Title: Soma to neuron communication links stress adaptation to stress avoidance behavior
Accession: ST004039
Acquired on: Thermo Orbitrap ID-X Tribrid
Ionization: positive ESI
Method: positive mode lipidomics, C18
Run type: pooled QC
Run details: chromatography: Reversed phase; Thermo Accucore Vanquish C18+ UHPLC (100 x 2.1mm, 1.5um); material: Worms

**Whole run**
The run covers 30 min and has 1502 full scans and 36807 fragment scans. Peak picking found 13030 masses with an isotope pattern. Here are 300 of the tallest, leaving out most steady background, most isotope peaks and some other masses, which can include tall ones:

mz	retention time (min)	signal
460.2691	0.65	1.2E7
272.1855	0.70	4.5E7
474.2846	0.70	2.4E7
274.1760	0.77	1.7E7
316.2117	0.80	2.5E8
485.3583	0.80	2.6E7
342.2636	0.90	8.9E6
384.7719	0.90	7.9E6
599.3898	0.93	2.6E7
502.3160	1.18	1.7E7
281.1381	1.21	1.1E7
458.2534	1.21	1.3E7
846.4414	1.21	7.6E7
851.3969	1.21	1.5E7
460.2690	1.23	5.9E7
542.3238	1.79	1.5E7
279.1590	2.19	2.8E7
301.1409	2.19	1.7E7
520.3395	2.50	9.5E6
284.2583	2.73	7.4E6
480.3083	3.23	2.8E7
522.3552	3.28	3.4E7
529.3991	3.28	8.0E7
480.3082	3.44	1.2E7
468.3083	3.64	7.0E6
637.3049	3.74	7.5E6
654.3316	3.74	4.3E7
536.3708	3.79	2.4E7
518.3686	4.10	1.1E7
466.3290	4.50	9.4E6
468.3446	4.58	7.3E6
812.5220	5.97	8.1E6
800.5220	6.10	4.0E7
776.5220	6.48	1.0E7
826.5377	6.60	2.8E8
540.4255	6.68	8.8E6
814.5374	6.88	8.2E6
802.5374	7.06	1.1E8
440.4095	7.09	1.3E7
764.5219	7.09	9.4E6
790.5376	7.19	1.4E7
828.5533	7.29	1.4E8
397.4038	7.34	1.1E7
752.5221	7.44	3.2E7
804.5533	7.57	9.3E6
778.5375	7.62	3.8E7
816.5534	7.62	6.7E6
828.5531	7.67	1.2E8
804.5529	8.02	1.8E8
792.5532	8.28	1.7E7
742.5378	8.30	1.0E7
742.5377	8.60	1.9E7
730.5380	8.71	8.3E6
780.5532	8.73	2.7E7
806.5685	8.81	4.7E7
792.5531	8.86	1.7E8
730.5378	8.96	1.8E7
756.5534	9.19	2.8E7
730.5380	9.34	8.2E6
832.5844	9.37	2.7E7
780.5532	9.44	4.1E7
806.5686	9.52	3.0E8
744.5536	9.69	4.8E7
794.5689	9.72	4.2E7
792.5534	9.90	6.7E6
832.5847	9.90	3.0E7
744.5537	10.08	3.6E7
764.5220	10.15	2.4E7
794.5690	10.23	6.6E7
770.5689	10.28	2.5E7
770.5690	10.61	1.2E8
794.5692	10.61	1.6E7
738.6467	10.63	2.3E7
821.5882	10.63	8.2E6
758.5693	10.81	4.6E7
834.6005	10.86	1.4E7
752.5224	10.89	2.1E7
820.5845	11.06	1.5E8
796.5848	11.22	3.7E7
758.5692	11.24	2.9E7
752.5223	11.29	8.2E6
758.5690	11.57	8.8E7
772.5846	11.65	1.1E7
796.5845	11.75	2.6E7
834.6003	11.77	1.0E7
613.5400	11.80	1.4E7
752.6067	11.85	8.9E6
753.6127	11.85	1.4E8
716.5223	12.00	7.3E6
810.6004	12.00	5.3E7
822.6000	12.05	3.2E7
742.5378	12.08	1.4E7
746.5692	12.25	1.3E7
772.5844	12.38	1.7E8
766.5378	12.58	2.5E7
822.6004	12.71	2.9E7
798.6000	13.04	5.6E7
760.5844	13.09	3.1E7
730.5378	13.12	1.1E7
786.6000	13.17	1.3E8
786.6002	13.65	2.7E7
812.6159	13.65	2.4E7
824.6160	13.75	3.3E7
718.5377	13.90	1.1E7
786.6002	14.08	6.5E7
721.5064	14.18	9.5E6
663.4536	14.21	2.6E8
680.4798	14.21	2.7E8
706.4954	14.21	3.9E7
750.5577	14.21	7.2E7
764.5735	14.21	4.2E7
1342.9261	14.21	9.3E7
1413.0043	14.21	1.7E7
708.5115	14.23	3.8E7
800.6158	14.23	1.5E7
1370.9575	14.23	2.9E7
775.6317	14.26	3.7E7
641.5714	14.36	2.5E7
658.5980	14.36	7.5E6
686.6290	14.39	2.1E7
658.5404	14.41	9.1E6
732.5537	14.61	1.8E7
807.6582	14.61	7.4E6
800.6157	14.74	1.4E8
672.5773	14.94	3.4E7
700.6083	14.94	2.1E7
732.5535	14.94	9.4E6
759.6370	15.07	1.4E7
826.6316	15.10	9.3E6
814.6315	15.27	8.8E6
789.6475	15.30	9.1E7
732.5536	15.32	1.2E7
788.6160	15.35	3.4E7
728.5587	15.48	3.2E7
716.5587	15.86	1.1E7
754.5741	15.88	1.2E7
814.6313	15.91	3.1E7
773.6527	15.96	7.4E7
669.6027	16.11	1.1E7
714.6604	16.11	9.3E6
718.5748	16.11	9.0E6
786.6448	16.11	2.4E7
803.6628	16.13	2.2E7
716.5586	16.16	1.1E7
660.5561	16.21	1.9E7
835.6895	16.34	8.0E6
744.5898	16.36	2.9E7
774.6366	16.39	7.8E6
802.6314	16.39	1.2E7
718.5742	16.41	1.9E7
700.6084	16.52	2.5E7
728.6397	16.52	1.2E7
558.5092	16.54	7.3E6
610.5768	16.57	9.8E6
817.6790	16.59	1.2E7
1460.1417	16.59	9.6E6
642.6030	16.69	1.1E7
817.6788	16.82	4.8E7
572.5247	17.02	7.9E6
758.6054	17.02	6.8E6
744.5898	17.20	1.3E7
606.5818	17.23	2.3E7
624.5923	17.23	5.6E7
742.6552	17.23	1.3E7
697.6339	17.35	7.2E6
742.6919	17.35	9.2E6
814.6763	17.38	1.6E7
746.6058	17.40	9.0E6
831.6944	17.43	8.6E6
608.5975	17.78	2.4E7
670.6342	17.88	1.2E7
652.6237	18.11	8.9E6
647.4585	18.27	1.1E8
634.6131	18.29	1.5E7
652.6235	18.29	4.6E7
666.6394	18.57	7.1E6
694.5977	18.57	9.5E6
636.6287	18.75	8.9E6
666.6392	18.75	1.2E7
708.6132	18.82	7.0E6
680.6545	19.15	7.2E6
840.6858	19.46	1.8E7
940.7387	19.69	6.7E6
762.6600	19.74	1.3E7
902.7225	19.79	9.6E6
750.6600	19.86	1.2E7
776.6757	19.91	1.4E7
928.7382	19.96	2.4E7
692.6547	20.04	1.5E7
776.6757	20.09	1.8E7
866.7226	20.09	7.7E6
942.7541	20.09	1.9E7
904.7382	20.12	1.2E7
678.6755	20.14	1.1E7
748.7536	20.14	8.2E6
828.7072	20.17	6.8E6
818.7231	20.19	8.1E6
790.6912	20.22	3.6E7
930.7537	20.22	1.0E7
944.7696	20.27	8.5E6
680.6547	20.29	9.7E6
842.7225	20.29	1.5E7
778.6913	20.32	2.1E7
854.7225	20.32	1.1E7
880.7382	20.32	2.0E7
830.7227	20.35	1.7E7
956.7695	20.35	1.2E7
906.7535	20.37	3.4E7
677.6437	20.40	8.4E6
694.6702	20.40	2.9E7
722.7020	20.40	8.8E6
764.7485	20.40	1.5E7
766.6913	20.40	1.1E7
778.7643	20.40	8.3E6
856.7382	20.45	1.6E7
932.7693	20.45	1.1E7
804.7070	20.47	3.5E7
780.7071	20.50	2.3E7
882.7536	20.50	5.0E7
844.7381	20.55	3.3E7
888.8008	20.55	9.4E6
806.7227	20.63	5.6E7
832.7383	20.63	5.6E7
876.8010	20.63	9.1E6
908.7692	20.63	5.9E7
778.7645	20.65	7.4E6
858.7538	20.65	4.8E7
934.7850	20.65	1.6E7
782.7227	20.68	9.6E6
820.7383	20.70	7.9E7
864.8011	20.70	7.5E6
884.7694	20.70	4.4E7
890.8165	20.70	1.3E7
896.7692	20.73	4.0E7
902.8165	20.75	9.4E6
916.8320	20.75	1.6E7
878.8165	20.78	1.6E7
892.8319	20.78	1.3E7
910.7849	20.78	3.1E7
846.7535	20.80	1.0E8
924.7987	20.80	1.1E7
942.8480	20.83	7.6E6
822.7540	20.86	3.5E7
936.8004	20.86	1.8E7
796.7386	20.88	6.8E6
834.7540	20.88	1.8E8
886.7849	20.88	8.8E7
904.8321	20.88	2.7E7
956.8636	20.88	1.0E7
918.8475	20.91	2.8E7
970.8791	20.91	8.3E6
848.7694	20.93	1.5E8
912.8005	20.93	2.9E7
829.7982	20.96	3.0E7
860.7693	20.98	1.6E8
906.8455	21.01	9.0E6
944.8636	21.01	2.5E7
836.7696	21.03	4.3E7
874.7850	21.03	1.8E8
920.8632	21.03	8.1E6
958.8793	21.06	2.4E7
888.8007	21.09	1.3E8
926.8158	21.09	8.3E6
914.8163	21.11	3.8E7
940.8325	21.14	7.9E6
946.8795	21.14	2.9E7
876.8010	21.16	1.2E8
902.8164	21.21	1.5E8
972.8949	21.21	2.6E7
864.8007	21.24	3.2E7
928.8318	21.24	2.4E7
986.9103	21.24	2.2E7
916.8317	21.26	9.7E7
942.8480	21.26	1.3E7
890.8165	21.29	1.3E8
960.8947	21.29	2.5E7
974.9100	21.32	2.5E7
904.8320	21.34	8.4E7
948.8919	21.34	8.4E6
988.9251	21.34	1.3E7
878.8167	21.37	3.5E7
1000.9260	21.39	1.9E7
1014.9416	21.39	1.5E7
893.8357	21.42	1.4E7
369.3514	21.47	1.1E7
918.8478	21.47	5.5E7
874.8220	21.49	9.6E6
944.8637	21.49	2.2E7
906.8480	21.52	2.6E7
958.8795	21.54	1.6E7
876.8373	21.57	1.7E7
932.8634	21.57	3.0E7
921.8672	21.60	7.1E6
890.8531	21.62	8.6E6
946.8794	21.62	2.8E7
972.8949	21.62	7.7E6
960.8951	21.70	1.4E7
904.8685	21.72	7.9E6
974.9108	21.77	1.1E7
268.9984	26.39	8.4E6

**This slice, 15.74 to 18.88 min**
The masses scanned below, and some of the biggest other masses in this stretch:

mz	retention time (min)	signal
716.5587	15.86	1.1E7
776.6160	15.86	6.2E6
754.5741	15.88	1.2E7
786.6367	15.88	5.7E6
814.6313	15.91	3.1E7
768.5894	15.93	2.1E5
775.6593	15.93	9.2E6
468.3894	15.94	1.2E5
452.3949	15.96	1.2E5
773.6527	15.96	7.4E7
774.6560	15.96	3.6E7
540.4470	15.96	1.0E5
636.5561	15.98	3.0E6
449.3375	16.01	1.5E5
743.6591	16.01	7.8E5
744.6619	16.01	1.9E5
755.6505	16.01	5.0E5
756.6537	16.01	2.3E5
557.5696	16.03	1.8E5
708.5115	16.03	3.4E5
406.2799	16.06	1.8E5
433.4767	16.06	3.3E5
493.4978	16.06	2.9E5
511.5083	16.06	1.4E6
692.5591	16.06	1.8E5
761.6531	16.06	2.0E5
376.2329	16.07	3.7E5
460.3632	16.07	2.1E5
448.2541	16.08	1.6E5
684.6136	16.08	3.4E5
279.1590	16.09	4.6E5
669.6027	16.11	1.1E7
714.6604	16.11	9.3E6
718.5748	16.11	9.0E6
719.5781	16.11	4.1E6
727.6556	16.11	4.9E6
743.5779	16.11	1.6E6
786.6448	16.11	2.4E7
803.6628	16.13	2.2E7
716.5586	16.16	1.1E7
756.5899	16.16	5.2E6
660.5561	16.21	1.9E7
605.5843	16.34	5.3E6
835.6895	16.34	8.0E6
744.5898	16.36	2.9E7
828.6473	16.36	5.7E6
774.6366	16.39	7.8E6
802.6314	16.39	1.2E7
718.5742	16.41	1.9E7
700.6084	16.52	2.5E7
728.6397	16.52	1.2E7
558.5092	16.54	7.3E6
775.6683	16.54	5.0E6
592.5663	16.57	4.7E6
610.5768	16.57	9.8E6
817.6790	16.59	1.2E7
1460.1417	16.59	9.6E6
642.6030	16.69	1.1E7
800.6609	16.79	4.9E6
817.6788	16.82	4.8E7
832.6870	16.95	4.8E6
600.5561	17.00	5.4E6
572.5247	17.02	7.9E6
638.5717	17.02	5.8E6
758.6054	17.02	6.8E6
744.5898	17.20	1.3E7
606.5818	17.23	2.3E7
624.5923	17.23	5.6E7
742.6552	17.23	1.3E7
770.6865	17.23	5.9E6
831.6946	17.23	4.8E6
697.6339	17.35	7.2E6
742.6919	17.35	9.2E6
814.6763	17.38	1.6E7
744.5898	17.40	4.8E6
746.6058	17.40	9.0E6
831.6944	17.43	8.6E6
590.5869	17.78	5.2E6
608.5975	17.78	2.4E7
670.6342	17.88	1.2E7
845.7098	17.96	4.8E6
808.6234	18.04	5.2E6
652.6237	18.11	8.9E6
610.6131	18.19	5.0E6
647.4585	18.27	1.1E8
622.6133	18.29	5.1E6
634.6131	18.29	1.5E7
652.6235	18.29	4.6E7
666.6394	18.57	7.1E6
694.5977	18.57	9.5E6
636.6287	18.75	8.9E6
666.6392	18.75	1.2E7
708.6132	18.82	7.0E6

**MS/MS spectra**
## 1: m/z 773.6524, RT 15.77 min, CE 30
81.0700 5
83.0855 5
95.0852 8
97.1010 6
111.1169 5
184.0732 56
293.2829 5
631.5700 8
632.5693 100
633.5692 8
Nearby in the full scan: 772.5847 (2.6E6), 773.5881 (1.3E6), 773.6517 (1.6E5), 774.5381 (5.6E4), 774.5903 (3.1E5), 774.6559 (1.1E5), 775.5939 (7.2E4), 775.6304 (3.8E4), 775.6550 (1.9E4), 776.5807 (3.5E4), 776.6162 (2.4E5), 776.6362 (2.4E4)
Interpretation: Composition C44H90N2O6P+; not identified further. The spectrum may be mixed.

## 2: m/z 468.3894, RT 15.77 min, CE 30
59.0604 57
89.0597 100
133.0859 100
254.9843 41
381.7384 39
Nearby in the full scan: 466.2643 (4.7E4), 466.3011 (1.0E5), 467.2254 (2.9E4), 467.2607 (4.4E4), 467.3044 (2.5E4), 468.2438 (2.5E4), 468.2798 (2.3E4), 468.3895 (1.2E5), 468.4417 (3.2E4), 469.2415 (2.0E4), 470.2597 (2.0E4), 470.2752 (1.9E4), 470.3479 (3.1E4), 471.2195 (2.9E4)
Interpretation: Tentative composition C24H54NO7+. This scan alone may not settle the call.
Chance of each structure for C24H50O7 [M+NH4]+: Hexaethylene glycol monododecyl ether, CCCCCCCCCCCCOCCOCCOCCOCCOCCOCCO 0.21; something else 0.79

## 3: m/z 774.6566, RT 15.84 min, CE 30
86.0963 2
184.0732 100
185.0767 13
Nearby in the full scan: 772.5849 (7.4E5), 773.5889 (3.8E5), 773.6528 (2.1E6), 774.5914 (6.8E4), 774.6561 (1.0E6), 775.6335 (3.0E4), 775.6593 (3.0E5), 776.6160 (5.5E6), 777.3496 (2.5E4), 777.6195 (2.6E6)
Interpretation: Likely the lipid SM 39:1;O2 (C44H89N2O6P, [M+H]+). What was isolated is the M+1 isotope of that ion.

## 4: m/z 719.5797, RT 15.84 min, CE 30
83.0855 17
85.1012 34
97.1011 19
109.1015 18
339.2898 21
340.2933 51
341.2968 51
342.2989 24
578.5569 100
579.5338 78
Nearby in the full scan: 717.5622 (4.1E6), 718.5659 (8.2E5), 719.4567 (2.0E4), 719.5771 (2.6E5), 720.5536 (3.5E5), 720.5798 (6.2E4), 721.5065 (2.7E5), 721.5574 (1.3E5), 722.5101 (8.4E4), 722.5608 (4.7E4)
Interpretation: Tentative composition C40H81NO7P+. What was isolated is the M+1 isotope of that ion.

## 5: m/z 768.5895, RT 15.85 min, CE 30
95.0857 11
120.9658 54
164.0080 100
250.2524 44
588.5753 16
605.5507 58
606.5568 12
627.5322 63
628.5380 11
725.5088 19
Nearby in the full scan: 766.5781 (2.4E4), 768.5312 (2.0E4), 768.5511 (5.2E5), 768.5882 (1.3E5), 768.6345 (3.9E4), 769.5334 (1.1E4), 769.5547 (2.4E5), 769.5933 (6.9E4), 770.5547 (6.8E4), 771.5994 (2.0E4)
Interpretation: Composition C44H83NO7P+; not identified further. This scan alone may not settle the call. The spectrum may be mixed.

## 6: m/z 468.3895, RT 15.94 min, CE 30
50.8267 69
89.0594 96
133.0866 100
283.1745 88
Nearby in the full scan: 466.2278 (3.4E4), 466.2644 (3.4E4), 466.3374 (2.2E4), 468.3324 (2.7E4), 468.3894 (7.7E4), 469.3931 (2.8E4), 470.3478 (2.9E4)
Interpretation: Likely formula C24H50O7 ([M+NH4]+, ion C24H54NO7+).
Assigned peaks: 283.1745 C12H27O7+
Chance of each structure for C24H50O7 [M+NH4]+: Hexaethylene glycol monododecyl ether, CCCCCCCCCCCCOCCOCCOCCOCCOCCOCCO 0.14; CCCCCCCCCCC(C)OCCOCCOCCOCCOCCOCCO (in silico) 0.10; CC(C)CC(C)CC(CC(C)C)OCCOCCOCCOCCOCCOCCO 0.05; something else 0.71

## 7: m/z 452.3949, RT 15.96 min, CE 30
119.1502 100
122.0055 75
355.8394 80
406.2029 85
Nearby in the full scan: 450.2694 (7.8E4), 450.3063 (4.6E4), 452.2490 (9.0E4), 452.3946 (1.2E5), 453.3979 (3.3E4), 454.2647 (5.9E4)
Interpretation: Tentative composition C24H54NO6+. This scan alone may not settle the call. Some main peaks are unassigned, so the spectrum may be mixed.

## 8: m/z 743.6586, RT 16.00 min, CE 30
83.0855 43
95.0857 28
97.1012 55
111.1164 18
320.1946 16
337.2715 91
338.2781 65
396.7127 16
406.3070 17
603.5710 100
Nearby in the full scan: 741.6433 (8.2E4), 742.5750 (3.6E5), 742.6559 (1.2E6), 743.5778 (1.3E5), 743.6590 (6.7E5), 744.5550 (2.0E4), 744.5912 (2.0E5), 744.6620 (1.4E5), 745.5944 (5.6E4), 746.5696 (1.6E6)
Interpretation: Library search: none. No confident formula. Small ions: 111.1164 C8H15+, 97.1012 C7H13+, 95.0857 C7H11+, 83.0855 C6H11+.

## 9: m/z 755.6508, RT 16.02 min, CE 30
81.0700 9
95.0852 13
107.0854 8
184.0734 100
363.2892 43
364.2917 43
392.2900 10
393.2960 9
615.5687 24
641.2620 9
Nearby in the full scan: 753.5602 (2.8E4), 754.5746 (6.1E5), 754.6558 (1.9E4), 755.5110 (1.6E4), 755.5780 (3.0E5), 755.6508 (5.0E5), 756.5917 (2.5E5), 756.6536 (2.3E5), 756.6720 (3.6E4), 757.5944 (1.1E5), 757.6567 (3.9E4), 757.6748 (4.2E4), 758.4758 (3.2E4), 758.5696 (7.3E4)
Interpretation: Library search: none. No confident formula. Small ions: 107.0854 C8H11+, 95.0852 C7H11+, 81.0700 C6H9+.

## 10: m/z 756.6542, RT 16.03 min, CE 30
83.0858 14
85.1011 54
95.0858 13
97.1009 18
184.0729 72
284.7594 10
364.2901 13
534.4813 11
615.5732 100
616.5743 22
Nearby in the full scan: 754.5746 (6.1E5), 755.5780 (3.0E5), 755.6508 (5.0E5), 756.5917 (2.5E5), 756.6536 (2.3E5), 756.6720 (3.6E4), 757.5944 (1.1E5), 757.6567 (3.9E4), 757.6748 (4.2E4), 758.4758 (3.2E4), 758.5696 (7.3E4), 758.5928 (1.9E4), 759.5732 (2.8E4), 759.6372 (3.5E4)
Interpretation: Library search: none. No confident formula. Small ions: 97.1009 C7H13+, 95.0858 C7H11+, 85.1011 C6H13+, 83.0858 C6H11+. The spectrum may be mixed.

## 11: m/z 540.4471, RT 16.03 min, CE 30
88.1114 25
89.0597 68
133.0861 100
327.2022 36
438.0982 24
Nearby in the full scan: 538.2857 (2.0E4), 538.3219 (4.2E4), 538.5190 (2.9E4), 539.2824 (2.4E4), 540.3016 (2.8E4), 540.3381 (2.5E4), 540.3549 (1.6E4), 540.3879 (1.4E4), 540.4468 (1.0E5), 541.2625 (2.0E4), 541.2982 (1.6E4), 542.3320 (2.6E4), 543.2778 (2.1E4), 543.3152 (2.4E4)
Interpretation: Tentative composition C28H62NO8+.

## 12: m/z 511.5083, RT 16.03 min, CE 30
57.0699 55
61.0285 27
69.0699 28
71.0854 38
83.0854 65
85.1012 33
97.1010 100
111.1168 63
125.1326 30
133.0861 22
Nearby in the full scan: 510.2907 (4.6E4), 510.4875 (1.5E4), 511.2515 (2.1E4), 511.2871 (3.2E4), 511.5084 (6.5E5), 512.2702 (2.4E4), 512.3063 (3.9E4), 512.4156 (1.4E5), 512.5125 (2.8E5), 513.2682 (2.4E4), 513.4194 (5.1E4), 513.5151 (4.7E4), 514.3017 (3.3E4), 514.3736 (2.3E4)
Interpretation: Likely formula C33H66O3 ([M+H]+, ion C33H67O3+).
Assigned peaks: 125.1326 C9H17+; 111.1168 C8H15+; 97.1010 C7H13+; 85.1012 C6H13+; 83.0854 C6H11+; 71.0854 C5H11+; 69.0699 C5H9+; 61.0285 C2H5O2+; 57.0699 C4H9+

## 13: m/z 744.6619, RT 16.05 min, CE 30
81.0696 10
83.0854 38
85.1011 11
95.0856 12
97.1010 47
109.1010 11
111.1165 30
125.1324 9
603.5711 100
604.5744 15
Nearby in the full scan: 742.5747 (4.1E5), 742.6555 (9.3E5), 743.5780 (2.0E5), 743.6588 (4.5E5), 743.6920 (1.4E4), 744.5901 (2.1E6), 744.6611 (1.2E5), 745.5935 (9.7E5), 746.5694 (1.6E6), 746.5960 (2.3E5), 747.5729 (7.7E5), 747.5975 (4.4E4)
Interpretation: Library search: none. No confident formula. Small ions: 125.1324 C9H17+, 111.1165 C8H15+, 109.1010 C8H13+, 97.1010 C7H13+, 95.0856 C7H11+, 85.1011 C6H13+, 83.0854 C6H11+, 81.0696 C6H9+. The spectrum may be mixed.

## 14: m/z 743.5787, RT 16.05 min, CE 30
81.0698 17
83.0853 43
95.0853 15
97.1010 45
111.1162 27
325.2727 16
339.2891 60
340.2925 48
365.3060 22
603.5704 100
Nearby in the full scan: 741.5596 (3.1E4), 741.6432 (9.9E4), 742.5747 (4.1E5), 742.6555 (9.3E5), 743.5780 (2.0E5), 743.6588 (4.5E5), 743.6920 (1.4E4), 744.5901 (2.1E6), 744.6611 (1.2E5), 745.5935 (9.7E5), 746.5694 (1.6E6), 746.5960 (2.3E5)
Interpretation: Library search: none. No confident formula. Small ions: 111.1162 C8H15+, 97.1010 C7H13+, 95.0853 C7H11+, 83.0853 C6H11+, 81.0698 C6H9+. The spectrum may be mixed.

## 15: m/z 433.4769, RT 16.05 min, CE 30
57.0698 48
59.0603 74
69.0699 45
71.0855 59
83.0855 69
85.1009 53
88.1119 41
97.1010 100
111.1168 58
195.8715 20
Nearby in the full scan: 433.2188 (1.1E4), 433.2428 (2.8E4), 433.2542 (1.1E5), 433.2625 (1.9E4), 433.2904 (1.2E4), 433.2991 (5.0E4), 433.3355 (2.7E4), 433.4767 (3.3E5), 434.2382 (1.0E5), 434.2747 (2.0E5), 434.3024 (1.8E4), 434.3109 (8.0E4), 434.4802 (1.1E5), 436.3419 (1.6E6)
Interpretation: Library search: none. No confident formula. Small ions: 111.1168 C8H15+, 97.1010 C7H13+, 88.1119 C5H14N+, 85.1009 C6H13+, 83.0855 C6H11+, 71.0855 C5H11+, 69.0699 C5H9+, 59.0603 C2H7N2+, 57.0698 C4H9+. The spectrum may be mixed.

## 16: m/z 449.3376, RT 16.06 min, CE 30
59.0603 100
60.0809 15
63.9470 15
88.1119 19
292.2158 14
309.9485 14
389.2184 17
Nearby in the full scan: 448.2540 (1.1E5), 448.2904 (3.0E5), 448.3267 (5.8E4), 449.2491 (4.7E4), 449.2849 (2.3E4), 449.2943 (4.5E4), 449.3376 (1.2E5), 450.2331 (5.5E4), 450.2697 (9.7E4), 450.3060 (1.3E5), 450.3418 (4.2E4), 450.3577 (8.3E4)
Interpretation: Tentative composition C26H45N2O4+. This scan alone may not settle the call. The spectrum may be mixed.
Assigned peaks: 88.1119 C5H14N+; 60.0809 C3H10N+; 59.0603 C2H7N2+

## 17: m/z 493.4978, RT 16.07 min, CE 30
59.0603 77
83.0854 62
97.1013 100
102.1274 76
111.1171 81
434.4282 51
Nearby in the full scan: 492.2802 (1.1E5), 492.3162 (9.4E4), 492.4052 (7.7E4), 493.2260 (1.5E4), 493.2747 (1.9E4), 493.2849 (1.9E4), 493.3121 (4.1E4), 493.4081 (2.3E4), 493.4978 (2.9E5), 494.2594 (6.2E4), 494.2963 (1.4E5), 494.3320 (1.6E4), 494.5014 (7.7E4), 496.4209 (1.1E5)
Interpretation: Tentative composition C33H65O2+. Another ion of the same compound would help confirm this. The spectrum may be mixed.
Assigned peaks: 111.1171 C8H15+; 97.1013 C7H13+; 83.0854 C6H11+

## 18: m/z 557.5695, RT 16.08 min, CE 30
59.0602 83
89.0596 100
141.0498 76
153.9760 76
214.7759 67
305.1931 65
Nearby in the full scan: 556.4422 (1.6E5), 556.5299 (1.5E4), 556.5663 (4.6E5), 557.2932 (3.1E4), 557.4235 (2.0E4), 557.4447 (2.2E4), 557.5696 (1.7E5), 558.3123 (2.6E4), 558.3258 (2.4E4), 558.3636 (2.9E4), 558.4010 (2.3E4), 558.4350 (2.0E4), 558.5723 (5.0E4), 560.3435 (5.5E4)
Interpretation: Tentative composition C35H74NO3+. What was isolated is the M+1 isotope of that ion.

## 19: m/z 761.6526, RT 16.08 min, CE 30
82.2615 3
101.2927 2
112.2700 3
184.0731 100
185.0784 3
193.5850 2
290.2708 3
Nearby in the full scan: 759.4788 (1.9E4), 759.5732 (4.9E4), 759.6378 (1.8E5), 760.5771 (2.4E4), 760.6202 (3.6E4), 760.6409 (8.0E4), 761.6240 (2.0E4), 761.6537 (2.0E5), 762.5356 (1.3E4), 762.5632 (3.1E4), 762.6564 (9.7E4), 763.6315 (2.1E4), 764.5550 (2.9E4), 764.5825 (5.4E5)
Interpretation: Likely the lipid SM 38:0;O2 (C43H89N2O6P, [M+H]+).
Assigned peaks: 184.0731 C5H15NO4P+

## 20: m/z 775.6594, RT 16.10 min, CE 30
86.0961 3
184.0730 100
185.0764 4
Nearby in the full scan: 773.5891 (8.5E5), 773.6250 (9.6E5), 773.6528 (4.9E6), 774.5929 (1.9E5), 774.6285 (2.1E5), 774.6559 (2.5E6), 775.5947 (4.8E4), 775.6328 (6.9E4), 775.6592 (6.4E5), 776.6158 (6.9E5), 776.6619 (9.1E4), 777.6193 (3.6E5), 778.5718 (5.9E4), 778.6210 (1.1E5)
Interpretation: Likely the lipid SM 39:1;O2 (C44H89N2O6P, [M+H]+). What was isolated is the M+2 isotope of that ion.

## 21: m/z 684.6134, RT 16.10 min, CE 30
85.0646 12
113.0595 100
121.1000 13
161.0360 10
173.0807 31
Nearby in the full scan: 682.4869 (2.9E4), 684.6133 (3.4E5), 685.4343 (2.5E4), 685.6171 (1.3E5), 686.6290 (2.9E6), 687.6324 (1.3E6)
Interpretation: Tentative composition C41H82NO6+.
Assigned peaks: 173.0807 C8H13O4+; 121.1000 C9H13+; 113.0595 C6H9O2+; 85.0646 C5H9O+

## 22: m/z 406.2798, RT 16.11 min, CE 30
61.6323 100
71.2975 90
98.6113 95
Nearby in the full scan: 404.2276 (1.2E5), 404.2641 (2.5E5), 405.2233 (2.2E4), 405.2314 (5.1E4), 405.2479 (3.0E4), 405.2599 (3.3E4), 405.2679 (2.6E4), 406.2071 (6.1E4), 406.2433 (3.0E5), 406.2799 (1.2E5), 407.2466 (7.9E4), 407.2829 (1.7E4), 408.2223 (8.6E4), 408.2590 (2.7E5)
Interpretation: Tentative composition C20H40NO7+. This scan alone may not settle the call. Some main peaks are unassigned, so the spectrum may be mixed. The spectrum may be mixed.

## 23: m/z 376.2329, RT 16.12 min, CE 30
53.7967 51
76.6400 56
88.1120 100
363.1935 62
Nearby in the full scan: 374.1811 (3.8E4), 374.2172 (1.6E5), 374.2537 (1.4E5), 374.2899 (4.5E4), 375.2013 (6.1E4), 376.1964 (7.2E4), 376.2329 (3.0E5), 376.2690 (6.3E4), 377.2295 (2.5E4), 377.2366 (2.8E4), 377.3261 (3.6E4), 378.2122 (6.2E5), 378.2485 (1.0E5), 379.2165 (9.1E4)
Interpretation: Tentative composition C18H34NO7+. This scan alone may not settle the call. Some main peaks are unassigned, so the spectrum may be mixed.

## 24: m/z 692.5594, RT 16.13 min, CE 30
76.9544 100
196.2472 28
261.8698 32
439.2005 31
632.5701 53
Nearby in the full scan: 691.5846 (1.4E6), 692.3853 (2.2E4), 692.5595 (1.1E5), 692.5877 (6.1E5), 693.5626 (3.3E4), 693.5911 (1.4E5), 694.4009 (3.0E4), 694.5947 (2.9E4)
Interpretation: Reads as inorganic or metal-containing ion. The spectrum may be mixed.

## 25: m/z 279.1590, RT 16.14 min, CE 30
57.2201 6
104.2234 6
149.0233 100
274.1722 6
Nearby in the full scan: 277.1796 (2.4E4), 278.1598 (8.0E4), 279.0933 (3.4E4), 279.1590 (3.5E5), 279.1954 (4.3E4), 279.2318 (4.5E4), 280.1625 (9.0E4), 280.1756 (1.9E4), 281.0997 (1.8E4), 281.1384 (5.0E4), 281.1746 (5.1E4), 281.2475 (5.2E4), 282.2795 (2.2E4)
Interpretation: Likely formula C16H22O4 ([M+H]+, ion C16H23O4+). This scan alone may not settle the call.
Assigned peaks: 149.0233 C8H5O3+

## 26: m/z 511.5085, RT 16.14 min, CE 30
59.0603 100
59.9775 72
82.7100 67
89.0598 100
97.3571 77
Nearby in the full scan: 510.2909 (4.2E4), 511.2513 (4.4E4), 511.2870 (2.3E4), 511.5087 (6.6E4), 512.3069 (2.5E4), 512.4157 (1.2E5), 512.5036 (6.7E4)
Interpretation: Tentative composition C33H67O3+. This scan alone may not settle the call. Some main peaks are unassigned, so the spectrum may be mixed. The spectrum may be mixed.

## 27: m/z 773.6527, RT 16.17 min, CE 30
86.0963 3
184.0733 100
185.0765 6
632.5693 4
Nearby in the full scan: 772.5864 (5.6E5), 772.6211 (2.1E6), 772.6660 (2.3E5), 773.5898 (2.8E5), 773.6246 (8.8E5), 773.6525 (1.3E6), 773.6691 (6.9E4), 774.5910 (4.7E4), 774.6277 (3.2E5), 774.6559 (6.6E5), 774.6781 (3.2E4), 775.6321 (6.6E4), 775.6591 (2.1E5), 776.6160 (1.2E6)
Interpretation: [M+H]+ of SM 39:1;O2, C44H89N2O6P (rule-based lipid annotation). Sum composition; the individual chains are not resolved.
Assigned peaks: 184.0733 C5H15NO4P+

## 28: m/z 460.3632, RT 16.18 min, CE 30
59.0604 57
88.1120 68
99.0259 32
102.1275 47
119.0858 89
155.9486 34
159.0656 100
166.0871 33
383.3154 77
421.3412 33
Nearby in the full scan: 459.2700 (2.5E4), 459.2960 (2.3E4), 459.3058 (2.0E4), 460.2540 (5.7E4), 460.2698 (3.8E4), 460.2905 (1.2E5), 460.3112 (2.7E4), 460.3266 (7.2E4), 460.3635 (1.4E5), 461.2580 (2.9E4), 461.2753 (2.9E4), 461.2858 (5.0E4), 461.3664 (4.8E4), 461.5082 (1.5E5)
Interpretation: Composition C25H50NO6+; not identified further.
Assigned peaks: 383.3154 C23H43O4+; 159.0656 C7H11O4+; 119.0858 C9H11+

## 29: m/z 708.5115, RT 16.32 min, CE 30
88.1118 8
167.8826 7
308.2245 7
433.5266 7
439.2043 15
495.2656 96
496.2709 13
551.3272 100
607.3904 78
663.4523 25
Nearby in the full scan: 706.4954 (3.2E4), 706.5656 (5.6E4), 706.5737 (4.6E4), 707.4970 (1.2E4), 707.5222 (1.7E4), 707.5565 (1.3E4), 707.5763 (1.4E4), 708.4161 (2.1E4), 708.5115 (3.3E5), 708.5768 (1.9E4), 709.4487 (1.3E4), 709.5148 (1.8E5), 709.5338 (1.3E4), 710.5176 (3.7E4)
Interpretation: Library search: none. No confident formula. Precursor loses C2H7N to 663.4523. Small ions: 88.1118 C5H14N+.

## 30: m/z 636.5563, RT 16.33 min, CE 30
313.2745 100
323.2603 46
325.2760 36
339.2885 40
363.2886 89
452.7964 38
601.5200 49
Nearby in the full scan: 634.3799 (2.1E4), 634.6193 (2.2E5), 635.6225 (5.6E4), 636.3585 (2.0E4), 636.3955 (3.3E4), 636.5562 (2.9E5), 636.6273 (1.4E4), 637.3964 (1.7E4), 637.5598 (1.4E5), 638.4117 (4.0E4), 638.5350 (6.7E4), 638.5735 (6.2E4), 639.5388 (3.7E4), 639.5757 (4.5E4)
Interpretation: Composition C39H74NO5+; not identified further.
Assigned peaks: 363.2886 C23H39O3+; 339.2885 C21H39O3+; 325.2760 C23H35N+•; 323.2603 C23H33N+•

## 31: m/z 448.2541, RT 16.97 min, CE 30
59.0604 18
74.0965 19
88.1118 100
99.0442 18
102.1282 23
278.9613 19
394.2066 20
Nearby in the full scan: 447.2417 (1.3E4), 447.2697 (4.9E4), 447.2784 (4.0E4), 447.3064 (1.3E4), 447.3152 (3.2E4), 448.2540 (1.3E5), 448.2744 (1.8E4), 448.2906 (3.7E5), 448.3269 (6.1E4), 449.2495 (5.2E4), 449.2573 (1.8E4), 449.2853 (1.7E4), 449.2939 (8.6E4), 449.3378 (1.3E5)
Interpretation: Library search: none. No confident formula. Small ions: 99.0442 C5H7O2+, 88.1118 C5H14N+, 74.0965 C4H12N+, 59.0604 C2H7N2+. The spectrum may be mixed.

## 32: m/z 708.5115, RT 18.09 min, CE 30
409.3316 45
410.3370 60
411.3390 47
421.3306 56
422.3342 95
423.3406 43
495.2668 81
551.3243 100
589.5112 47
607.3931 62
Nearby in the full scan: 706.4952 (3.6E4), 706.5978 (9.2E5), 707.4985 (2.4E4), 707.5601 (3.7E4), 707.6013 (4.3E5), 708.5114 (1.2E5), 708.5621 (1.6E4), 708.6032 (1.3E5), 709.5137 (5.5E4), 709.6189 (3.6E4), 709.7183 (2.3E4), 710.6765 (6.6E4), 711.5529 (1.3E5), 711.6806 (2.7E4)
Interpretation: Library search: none. No confident formula. The spectrum may be mixed.

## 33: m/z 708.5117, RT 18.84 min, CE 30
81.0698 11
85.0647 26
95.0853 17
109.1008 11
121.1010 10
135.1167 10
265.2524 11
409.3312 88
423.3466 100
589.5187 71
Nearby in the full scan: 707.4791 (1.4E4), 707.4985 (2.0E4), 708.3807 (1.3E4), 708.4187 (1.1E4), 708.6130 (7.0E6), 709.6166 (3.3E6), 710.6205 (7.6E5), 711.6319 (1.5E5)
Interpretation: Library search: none. No confident formula. Small ions: 135.1167 C10H15+, 121.1010 C9H13+, 109.1008 C8H13+, 95.0853 C7H11+, 85.0647 C5H9O+, 81.0698 C6H9+. The spectrum may be mixed.

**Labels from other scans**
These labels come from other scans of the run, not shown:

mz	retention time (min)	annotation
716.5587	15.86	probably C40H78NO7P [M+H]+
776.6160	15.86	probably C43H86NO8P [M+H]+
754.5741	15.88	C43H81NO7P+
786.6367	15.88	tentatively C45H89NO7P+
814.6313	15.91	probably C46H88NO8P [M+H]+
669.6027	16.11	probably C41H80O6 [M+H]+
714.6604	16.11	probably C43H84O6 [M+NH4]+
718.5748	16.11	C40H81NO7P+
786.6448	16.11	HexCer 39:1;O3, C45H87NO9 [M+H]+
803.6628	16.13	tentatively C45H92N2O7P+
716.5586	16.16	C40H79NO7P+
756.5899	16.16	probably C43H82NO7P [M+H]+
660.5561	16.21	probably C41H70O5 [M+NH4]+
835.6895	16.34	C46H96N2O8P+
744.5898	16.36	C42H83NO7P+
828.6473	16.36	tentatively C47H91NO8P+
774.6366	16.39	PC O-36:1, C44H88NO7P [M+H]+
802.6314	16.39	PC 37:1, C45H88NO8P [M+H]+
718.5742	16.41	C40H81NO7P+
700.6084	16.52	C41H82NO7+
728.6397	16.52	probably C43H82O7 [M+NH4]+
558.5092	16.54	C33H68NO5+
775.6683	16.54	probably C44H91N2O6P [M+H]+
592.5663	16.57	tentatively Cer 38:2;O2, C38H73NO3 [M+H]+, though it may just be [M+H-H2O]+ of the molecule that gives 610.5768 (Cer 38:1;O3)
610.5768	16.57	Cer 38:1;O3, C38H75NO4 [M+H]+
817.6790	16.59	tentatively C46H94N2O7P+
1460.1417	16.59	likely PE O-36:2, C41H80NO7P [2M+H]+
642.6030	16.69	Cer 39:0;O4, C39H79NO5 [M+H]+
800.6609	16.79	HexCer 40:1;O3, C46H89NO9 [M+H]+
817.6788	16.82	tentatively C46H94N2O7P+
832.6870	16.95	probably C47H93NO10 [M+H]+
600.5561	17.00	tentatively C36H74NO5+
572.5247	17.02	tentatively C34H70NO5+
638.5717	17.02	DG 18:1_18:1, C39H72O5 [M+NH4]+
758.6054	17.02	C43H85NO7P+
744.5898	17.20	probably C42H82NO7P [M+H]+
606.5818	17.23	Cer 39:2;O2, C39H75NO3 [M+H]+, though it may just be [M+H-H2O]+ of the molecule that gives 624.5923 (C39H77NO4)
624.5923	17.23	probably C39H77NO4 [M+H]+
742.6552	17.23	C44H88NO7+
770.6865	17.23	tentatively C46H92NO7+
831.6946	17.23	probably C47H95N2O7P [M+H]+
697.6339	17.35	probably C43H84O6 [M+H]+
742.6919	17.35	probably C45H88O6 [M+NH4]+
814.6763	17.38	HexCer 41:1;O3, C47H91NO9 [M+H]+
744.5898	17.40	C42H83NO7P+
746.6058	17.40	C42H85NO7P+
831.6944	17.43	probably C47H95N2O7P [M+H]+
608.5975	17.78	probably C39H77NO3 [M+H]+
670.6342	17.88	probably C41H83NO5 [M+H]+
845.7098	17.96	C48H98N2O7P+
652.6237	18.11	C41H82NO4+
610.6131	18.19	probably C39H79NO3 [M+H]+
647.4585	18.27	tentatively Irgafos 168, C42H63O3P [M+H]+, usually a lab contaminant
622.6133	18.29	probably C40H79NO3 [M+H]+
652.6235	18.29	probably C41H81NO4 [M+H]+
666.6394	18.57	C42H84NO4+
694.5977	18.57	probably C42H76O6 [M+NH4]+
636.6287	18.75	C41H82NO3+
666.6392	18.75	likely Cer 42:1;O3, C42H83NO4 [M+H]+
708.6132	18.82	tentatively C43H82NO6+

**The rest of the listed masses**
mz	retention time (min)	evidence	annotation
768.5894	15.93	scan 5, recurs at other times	probably C44H83NO7P+ (the spectrum may be mixed) (perhaps background, or a peak's tail)
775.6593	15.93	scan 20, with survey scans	probably an isotope peak of 773.6527
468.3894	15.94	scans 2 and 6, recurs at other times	probably C24H50O7 [M+NH4]+ (perhaps background, or a peak's tail)
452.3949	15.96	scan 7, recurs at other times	tentatively C24H54NO6+ (the spectrum may be mixed) (perhaps background, or a peak's tail)
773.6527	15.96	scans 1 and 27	SM 39:1;O2, C44H89N2O6P [M+H]+
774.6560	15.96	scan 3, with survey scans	probably an isotope peak of 773.6527
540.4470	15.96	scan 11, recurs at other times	tentatively C28H62NO8+ (perhaps background, or a peak's tail)
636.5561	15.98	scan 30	C39H74NO5+
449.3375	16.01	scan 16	tentatively C26H45N2O4+ (the spectrum may be mixed)
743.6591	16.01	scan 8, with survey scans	probably an isotope peak of 742.6558
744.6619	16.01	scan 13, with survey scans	probably an isotope peak of 742.6558
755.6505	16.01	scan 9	unknown
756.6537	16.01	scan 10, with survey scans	probably an isotope peak of 755.6505
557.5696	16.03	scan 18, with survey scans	probably an isotope peak of 556.5663
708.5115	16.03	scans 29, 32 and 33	unknown
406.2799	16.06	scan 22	tentatively C20H40NO7+ (the spectrum may be mixed)
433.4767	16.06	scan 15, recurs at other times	unknown (perhaps background, or a peak's tail)
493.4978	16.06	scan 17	tentatively C33H65O2+ (the spectrum may be mixed)
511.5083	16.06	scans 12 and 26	probably C33H66O3 [M+H]+
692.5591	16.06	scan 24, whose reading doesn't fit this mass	unknown
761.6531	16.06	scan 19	likely SM 38:0;O2, C43H89N2O6P [M+H]+
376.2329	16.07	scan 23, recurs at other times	tentatively C18H34NO7+ (the spectrum may be mixed) (perhaps background, or a peak's tail)
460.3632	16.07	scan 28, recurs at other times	C25H50NO6+ (perhaps background, or a peak's tail)
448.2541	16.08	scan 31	unknown
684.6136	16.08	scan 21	tentatively C41H82NO6+
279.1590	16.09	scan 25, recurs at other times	probably C16H22O4 [M+H]+ (perhaps background, or a peak's tail)
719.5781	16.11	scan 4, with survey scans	probably an isotope peak of 718.5748
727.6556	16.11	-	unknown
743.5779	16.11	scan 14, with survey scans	probably an isotope peak of 742.5745
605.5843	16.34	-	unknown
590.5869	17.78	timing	probably [M+H-H2O]+ of the molecule that gives 608.5975 (C39H77NO3)
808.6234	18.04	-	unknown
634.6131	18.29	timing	probably [M+H-H2O]+ of the molecule that gives 652.6235 (C41H81NO4)

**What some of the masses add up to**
- At 17.78 min, 2 masses probably come from one molecule, C39H77NO3: 608.5975 [M+H]+ and 590.5869 [M+H-H2O]+.
- At 18.29 min, 2 masses probably come from one molecule, C41H81NO4: 652.6235 [M+H]+ and 634.6131 [M+H-H2O]+.